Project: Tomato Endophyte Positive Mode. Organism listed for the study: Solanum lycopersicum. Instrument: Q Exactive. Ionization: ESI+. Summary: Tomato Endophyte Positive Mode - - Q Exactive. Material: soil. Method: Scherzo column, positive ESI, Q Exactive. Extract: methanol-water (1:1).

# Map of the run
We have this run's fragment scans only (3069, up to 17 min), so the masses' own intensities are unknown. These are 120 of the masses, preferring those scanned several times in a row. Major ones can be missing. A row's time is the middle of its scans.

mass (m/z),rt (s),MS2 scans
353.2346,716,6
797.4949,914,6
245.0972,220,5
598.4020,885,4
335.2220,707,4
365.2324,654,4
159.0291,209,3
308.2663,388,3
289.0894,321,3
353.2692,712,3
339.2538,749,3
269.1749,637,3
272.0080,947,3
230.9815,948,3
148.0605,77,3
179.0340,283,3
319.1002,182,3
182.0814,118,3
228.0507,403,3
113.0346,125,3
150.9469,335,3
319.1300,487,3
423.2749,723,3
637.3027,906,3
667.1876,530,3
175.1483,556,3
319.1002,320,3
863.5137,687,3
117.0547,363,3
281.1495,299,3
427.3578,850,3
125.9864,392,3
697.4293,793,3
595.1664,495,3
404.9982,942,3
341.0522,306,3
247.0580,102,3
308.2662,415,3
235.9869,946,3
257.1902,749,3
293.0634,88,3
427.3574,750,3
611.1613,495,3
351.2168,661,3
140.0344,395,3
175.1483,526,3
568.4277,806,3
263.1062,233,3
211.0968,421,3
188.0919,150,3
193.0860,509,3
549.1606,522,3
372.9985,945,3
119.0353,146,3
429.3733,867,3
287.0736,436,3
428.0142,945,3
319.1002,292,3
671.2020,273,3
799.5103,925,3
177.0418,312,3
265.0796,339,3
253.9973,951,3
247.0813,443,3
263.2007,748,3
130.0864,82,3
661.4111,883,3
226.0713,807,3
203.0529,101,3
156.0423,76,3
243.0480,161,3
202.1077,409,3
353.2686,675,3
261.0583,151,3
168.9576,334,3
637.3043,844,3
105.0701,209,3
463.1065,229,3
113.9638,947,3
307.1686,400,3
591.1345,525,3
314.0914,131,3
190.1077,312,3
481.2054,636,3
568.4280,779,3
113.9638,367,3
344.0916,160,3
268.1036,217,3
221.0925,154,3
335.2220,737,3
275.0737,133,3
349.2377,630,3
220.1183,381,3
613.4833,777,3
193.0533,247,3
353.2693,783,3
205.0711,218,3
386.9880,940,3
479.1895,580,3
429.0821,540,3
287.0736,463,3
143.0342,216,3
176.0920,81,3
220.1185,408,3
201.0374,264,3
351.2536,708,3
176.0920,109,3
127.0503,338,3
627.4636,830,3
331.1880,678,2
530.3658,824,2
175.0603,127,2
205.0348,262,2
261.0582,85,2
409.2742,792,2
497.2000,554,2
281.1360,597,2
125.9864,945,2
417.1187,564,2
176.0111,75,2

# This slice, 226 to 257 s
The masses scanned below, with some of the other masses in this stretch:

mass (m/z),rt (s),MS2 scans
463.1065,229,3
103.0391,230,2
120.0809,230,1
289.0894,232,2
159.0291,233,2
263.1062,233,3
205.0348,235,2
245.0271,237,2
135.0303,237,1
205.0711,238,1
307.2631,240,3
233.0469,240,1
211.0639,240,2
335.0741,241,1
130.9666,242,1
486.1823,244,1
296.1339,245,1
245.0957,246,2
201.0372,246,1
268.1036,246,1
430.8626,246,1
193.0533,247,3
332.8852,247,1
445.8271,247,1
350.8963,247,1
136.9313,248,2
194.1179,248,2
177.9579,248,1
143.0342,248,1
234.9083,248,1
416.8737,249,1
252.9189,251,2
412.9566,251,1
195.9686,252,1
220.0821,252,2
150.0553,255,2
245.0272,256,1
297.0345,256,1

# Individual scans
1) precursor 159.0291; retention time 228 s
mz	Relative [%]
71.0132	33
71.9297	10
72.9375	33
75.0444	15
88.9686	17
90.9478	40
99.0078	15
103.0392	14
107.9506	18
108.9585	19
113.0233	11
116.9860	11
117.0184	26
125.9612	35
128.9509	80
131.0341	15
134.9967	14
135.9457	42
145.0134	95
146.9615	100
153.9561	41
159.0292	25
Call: Tentative composition C6H7O5+. Some main peaks are unassigned, so the spectrum may be mixed.

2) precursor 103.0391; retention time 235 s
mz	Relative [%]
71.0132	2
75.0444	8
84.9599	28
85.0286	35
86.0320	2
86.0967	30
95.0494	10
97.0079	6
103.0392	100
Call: Mass differences fit H2O to 85.0286, CO to 75.0444. By mass alone: 85.0286 C4H5O2+, 75.0444 C3H7O2+.

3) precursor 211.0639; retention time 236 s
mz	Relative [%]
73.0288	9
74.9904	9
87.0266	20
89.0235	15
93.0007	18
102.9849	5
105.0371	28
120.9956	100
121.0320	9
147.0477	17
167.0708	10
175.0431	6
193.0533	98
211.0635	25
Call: C7H15O5S+; most likely C7H14O5S as [M+H]+. No structure assigned. Confidence 0.90.
Peaks:
  m/z 73.0288 C3H5O2+ loss of C4H10O3S
  m/z 74.9904 C2H3OS+ loss of C5H12O4
  m/z 87.0266 C4H7S+ loss of C3H8O5
  m/z 89.0235 C3H5O3+ loss of C4H10O2S
  m/z 93.0007 C2H5O2S+ loss of C5H10O3
  m/z 102.9849 C3H3O2S+
  m/z 105.0371 C4H9OS+ loss of C3H6O4
  m/z 120.9956 C3H5O3S+ loss of C4H10O2
  m/z 121.0320 C4H9O2S+ loss of C3H6O3
  m/z 147.0477 C6H11O2S+ loss of CH2O2 + H2O
  m/z 175.0431 C7H11O3S+ loss of 2 H2O
  m/z 193.0533 C7H13O4S+ loss of H2O
  m/z 211.0635 precursor

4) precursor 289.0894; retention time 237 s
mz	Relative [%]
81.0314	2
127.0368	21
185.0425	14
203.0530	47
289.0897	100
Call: C10H18NaO8+; most likely C10H18O8 as [M+Na]+. No structure assigned. Confidence 0.99. Class: Organooxygen compounds.
Possible structures for C10H18O8 [M+Na]+ (probability):
  CC(C)(OC1OC(CO)C(O)C(O)C1O)C(=O)O 0.46
  CC(C)(O)C(=O)OC1OC(CO)C(O)C(O)C1O (in silico) 0.04
  something else 0.50
Peaks:
  m/z 81.0314 C3H6NaO+
  m/z 127.0368 C4H8NaO3+ loss of C6H10O5
  m/z 185.0425 C6H10NaO5+ loss of C4H8O3
  m/z 203.0530 C6H12NaO6+ loss of C4H6O2
  m/z 289.0897 precursor

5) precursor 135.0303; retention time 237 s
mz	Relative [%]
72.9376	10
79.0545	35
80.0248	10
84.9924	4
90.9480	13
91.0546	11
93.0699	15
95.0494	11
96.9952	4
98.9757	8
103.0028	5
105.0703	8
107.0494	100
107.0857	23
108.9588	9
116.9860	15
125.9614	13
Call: Tentative composition C5H3N4O+. This ion alone may not settle the call. Some main peaks are unassigned, so the spectrum may be mixed.

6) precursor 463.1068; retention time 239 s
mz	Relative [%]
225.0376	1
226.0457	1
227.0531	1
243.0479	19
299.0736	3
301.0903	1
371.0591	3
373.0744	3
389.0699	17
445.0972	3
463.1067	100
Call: Tentative composition C16H24NaO14+. Confidence 0.81.
Peaks:
  m/z 225.0376 C8H10NaO6+
  m/z 227.0531 C8H12NaO6+
  m/z 243.0479 C8H12NaO7+
  m/z 299.0736 C11H16NaO8+ loss of C5H8O6
  m/z 301.0903 C11H18NaO8+ loss of C5H6O6
  m/z 371.0591 C13H16NaO11+ loss of C3H8O3
  m/z 373.0744 C13H18NaO11+ loss of C3H6O3
  m/z 389.0699 C13H18NaO12+ loss of C3H6O2
  m/z 445.0972 C16H22NaO13+ loss of H2O
  m/z 463.1067 precursor

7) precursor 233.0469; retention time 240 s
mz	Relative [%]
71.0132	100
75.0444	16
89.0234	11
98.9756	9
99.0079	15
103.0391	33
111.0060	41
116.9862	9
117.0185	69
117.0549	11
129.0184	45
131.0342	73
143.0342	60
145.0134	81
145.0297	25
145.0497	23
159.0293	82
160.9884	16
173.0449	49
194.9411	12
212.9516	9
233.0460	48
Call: By mass alone: 143.0342 C6H7O4+, 117.0549 C5H9O3+, 103.0391 C4H7O3+, 99.0079 C4H3O3+, 89.0234 C3H5O3+, 75.0444 C3H7O2+, 71.0132 C3H3O2+. Ranked ion formulas (unconfirmed): C9H13O5S+, score 0.15.

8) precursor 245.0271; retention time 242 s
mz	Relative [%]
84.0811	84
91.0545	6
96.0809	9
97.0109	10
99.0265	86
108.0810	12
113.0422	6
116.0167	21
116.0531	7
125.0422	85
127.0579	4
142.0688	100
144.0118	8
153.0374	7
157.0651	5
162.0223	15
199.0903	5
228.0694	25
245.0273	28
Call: By mass alone: 91.0545 C7H7+.

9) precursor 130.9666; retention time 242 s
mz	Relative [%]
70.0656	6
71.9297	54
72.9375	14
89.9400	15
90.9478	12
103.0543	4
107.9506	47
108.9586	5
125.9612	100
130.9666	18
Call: Likely inorganic or metal-containing ion. Confidence 0.80.

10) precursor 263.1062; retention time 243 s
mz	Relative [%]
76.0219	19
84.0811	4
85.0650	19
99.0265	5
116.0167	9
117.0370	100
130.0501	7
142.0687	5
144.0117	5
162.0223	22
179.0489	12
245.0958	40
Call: C10H19N2O4S+; most likely C10H18N2O4S as [M+H]+. No structure assigned. Confidence 0.96. Class: Carboxylic acids and derivatives.
Peaks:
  m/z 76.0219 C2H6NS+ loss of C8H13NO4
  m/z 84.0811 C5H10N+ loss of C5H9NO4S
  m/z 85.0650 C5H9O+ loss of C5H10N2O3S
  m/z 99.0265 C5H7S+ loss of C5H12N2O4
  m/z 116.0167 C4H6NOS+ loss of C6H13NO3
  m/z 117.0370 C5H9OS+ loss of C5H10N2O3
  m/z 130.0501 C5H8NO3+ loss of C5H11NOS
  m/z 142.0687 C7H12NS+ loss of C3H7NO4
  m/z 144.0117 C5H6NO2S+ loss of C5H13NO2
  m/z 162.0223 C5H8NO3S+ loss of C5H11NO
  m/z 179.0489 C5H11N2O3S+ loss of C5H8O
  m/z 245.0958 C10H17N2O3S+ loss of H2O

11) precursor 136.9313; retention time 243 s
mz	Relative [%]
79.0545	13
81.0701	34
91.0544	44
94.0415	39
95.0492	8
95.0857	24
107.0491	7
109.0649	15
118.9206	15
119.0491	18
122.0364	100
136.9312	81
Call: Mass differences fit H2O to 118.9206.

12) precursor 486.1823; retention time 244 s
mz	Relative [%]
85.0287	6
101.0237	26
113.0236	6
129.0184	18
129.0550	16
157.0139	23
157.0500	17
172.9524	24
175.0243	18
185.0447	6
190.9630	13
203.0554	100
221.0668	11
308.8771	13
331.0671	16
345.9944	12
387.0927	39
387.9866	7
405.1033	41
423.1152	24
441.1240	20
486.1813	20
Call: C18H32NO14+; most likely C18H28O14 as [M+NH4]+. No structure assigned. Confidence 0.83.
Peaks:
  m/z 85.0287 C4H5O2+
  m/z 101.0237 C4H5O3+
  m/z 113.0236 C5H5O3+
  m/z 129.0184 C5H5O4+
  m/z 129.0550 C6H9O3+
  m/z 157.0139 C6H5O5+
  m/z 157.0500 C7H9O4+
  m/z 175.0243 C6H7O6+
  m/z 185.0447 C8H9O5+
  m/z 203.0554 C8H11O6+
  m/z 221.0668 C8H13O7+
  m/z 387.0927 C16H19O11+
  m/z 405.1033 C16H21O12+
  m/z 423.1152 C16H23O13+
  m/z 441.1240 C16H25O14+ loss of C2H7N
  m/z 486.1813 precursor

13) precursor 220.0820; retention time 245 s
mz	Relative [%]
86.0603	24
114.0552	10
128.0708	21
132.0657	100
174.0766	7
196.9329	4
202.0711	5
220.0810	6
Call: Likely 2-(1-carboxyethylamino)pentanedioic acid, CC(NC(CCC(=O)O)C(=O)O)C(=O)O (C8H13NO6, [M+H]+). Confidence 0.76. Class: Carboxylic acids and derivatives.
Possible structures for C8H13NO6 [M+H]+ (probability):
  2-(1-carboxyethylamino)pentanedioic acid, CC(NC(CCC(=O)O)C(=O)O)C(=O)O 0.76
  2-(1-carboxypropan-2-ylamino)butanedioic acid, CC(CC(=O)O)NC(CC(=O)O)C(=O)O 0.04
  something else 0.20
Peaks:
  m/z 86.0603 C4H8NO+ loss of C4H6O5
  m/z 114.0552 C5H8NO2+ loss of C3H6O4
  m/z 128.0708 C6H10NO2+ loss of C2H4O4
  m/z 132.0657 C5H10NO3+ loss of C3H4O3
  m/z 174.0766 C7H12NO4+ loss of CH2O2
  m/z 202.0711 C8H12NO5+ loss of H2O
  m/z 220.0810 precursor

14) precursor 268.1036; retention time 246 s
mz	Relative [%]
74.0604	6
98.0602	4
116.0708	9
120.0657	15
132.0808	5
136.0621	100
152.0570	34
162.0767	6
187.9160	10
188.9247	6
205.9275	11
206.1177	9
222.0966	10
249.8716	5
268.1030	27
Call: Tentative composition C10H14N5O4+. Confidence 0.77.
Peaks:
  m/z 74.0604 C3H8NO+ loss of C7H6N4O3
  m/z 98.0602 C5H8NO+ loss of C5H6N4O3
  m/z 116.0708 C5H10NO2+ loss of C5H4N4O2
  m/z 120.0657 C4H10NO3+ loss of C6H4N4O
  m/z 136.0621 C5H6N5+ loss of C5H8O4
  m/z 152.0570 C5H6N5O+ loss of C5H8O3
  m/z 268.1030 precursor

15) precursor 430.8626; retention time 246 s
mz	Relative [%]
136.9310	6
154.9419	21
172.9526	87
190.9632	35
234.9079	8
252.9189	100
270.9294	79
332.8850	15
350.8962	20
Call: Likely inorganic or metal-containing ion. Confidence 0.80.

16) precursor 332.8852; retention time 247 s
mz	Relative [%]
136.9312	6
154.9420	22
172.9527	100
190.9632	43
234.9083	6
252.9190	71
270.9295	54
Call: Likely inorganic or metal-containing ion. Confidence 0.80.

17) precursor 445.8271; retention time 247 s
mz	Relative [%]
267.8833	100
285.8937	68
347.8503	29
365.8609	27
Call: Likely inorganic or metal-containing ion. Confidence 0.80.

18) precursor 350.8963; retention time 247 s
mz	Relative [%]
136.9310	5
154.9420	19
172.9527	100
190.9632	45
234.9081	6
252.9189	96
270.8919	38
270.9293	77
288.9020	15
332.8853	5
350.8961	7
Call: Likely inorganic or metal-containing ion. Confidence 0.80.

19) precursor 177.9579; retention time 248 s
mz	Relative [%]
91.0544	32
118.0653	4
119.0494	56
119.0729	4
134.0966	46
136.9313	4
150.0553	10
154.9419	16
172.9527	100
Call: Unassigned.

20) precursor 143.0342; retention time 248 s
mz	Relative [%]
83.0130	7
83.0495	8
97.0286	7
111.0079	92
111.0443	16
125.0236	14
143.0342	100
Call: The ion is C6H7O4+. Confidence 1.00.
Peaks:
  m/z 83.0130 C4H3O2+ loss of C2H4O2
  m/z 97.0286 C5H5O2+ loss of CH2O2
  m/z 111.0079 C5H3O3+ loss of CH4O
  m/z 125.0236 C6H5O3+ loss of H2O
  m/z 143.0342 precursor

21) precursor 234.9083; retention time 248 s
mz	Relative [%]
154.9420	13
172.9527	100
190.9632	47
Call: Likely inorganic or metal-containing ion. Confidence 0.80.

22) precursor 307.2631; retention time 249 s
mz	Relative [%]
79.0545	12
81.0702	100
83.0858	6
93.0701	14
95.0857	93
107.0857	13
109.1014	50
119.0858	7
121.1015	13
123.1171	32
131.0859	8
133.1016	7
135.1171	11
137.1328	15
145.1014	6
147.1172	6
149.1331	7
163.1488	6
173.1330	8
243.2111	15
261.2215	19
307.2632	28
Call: C20H35O2+; most likely C20H34O2 as [M+H]+. No structure assigned. Confidence 0.97. Class: Fatty Acyls.
Peaks:
  m/z 79.0545 C6H7+
  m/z 81.0702 C6H9+
  m/z 83.0858 C6H11+
  m/z 93.0701 C7H9+
  m/z 95.0857 C7H11+
  m/z 107.0857 C8H11+
  m/z 109.1014 C8H13+ loss of C12H22O2
  m/z 119.0858 C9H11+ loss of C11H24O2
  m/z 121.1015 C9H13+ loss of C11H22O2
  m/z 123.1171 C9H15+ loss of C11H20O2
  m/z 131.0859 C10H11+
  m/z 133.1016 C10H13+ loss of C10H22O2
  m/z 135.1171 C10H15+ loss of C10H20O2
  m/z 137.1328 C10H17+ loss of C10H18O2
  m/z 145.1014 C11H13+
  m/z 147.1172 C11H15+ loss of C9H20O2
  m/z 149.1331 C11H17+ loss of C9H18O2
  m/z 163.1488 C12H19+ loss of C8H16O2
  m/z 243.2111 C18H27+
  m/z 261.2215 C18H29O+ loss of C2H6O
  m/z 307.2632 precursor

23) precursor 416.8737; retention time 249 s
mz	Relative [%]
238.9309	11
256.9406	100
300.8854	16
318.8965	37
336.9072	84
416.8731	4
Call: Likely inorganic or metal-containing ion. Confidence 0.80.

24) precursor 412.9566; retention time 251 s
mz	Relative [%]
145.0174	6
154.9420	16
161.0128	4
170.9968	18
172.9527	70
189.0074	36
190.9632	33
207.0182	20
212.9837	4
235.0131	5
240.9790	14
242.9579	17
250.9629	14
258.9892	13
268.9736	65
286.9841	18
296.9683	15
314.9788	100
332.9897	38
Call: Likely inorganic or metal-containing ion. Confidence 0.80.

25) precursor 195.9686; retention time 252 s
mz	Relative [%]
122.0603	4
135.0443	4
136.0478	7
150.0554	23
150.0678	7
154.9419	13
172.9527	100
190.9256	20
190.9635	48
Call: Likely inorganic or metal-containing ion. This scan alone may not settle the call. Confidence 0.78.

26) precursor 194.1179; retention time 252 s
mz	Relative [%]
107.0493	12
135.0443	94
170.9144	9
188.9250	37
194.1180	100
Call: [M]+ of C11H16NO2; best candidate, uncertain: (4-carboxyphenyl)methyl-trimethylazanium, C[N+](C)(C)Cc1ccc(C(=O)O)cc1. Confidence 0.53.
Possible structures for C11H16NO2 [M]+ (probability):
  (4-carboxyphenyl)methyl-trimethylazanium, C[N+](C)(C)Cc1ccc(C(=O)O)cc1 0.53
  (3-carboxyphenyl)methyl-trimethylazanium, C[N+](C)(C)Cc1cccc(C(=O)O)c1 0.03
  something else 0.44
Peaks:
  m/z 107.0493 C7H7O+ loss of C4H9NO
  m/z 135.0443 C8H7O2+ loss of C3H9N
  m/z 194.1180 precursor

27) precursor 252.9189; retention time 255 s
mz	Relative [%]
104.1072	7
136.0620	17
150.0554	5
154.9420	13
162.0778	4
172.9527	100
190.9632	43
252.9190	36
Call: Likely inorganic or metal-containing ion. Confidence 0.80.

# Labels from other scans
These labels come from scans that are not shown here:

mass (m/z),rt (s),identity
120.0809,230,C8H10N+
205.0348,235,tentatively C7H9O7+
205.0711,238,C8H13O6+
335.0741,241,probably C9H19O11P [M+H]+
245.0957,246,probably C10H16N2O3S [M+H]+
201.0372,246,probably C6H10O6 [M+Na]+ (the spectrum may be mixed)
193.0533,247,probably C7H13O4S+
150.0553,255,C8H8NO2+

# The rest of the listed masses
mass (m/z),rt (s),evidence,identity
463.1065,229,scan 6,tentatively C16H24NaO14+
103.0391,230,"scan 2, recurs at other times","unknown (perhaps background, or a peak's tail)"
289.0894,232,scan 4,probably C10H18O8 [M+Na]+
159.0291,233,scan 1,tentatively C6H7O5+ (the spectrum may be mixed)
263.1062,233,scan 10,probably C10H18N2O4S [M+H]+
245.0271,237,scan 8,unknown
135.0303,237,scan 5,tentatively C5H3N4O+ (the spectrum may be mixed)
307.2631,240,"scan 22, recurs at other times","probably C20H34O2 [M+H]+ (perhaps background, or a peak's tail)"
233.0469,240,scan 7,unknown
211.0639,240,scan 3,probably C7H14O5S [M+H]+
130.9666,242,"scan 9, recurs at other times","probably an inorganic or metal-containing ion (perhaps background, or a peak's tail)"
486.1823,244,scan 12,probably C18H28O14 [M+NH4]+
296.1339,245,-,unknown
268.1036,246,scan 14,tentatively C10H14N5O4+
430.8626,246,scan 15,probably an inorganic or metal-containing ion
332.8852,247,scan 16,probably an inorganic or metal-containing ion
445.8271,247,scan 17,probably an inorganic or metal-containing ion
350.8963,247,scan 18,probably an inorganic or metal-containing ion
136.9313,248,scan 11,unknown
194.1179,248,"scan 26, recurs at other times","tentatively (4-carboxyphenyl)methyl-trimethylazanium, C11H16NO2 [M]+, usually a lab contaminant (perhaps background, or a peak's tail)"
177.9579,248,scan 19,unknown
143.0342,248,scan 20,C6H7O4+
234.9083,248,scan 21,probably an inorganic or metal-containing ion
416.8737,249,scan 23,probably an inorganic or metal-containing ion
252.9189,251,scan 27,probably an inorganic or metal-containing ion
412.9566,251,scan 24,probably an inorganic or metal-containing ion
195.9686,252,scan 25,probably an inorganic or metal-containing ion
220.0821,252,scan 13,"likely 2-(1-carboxyethylamino)pentanedioic acid, C8H13NO6 [M+H]+"
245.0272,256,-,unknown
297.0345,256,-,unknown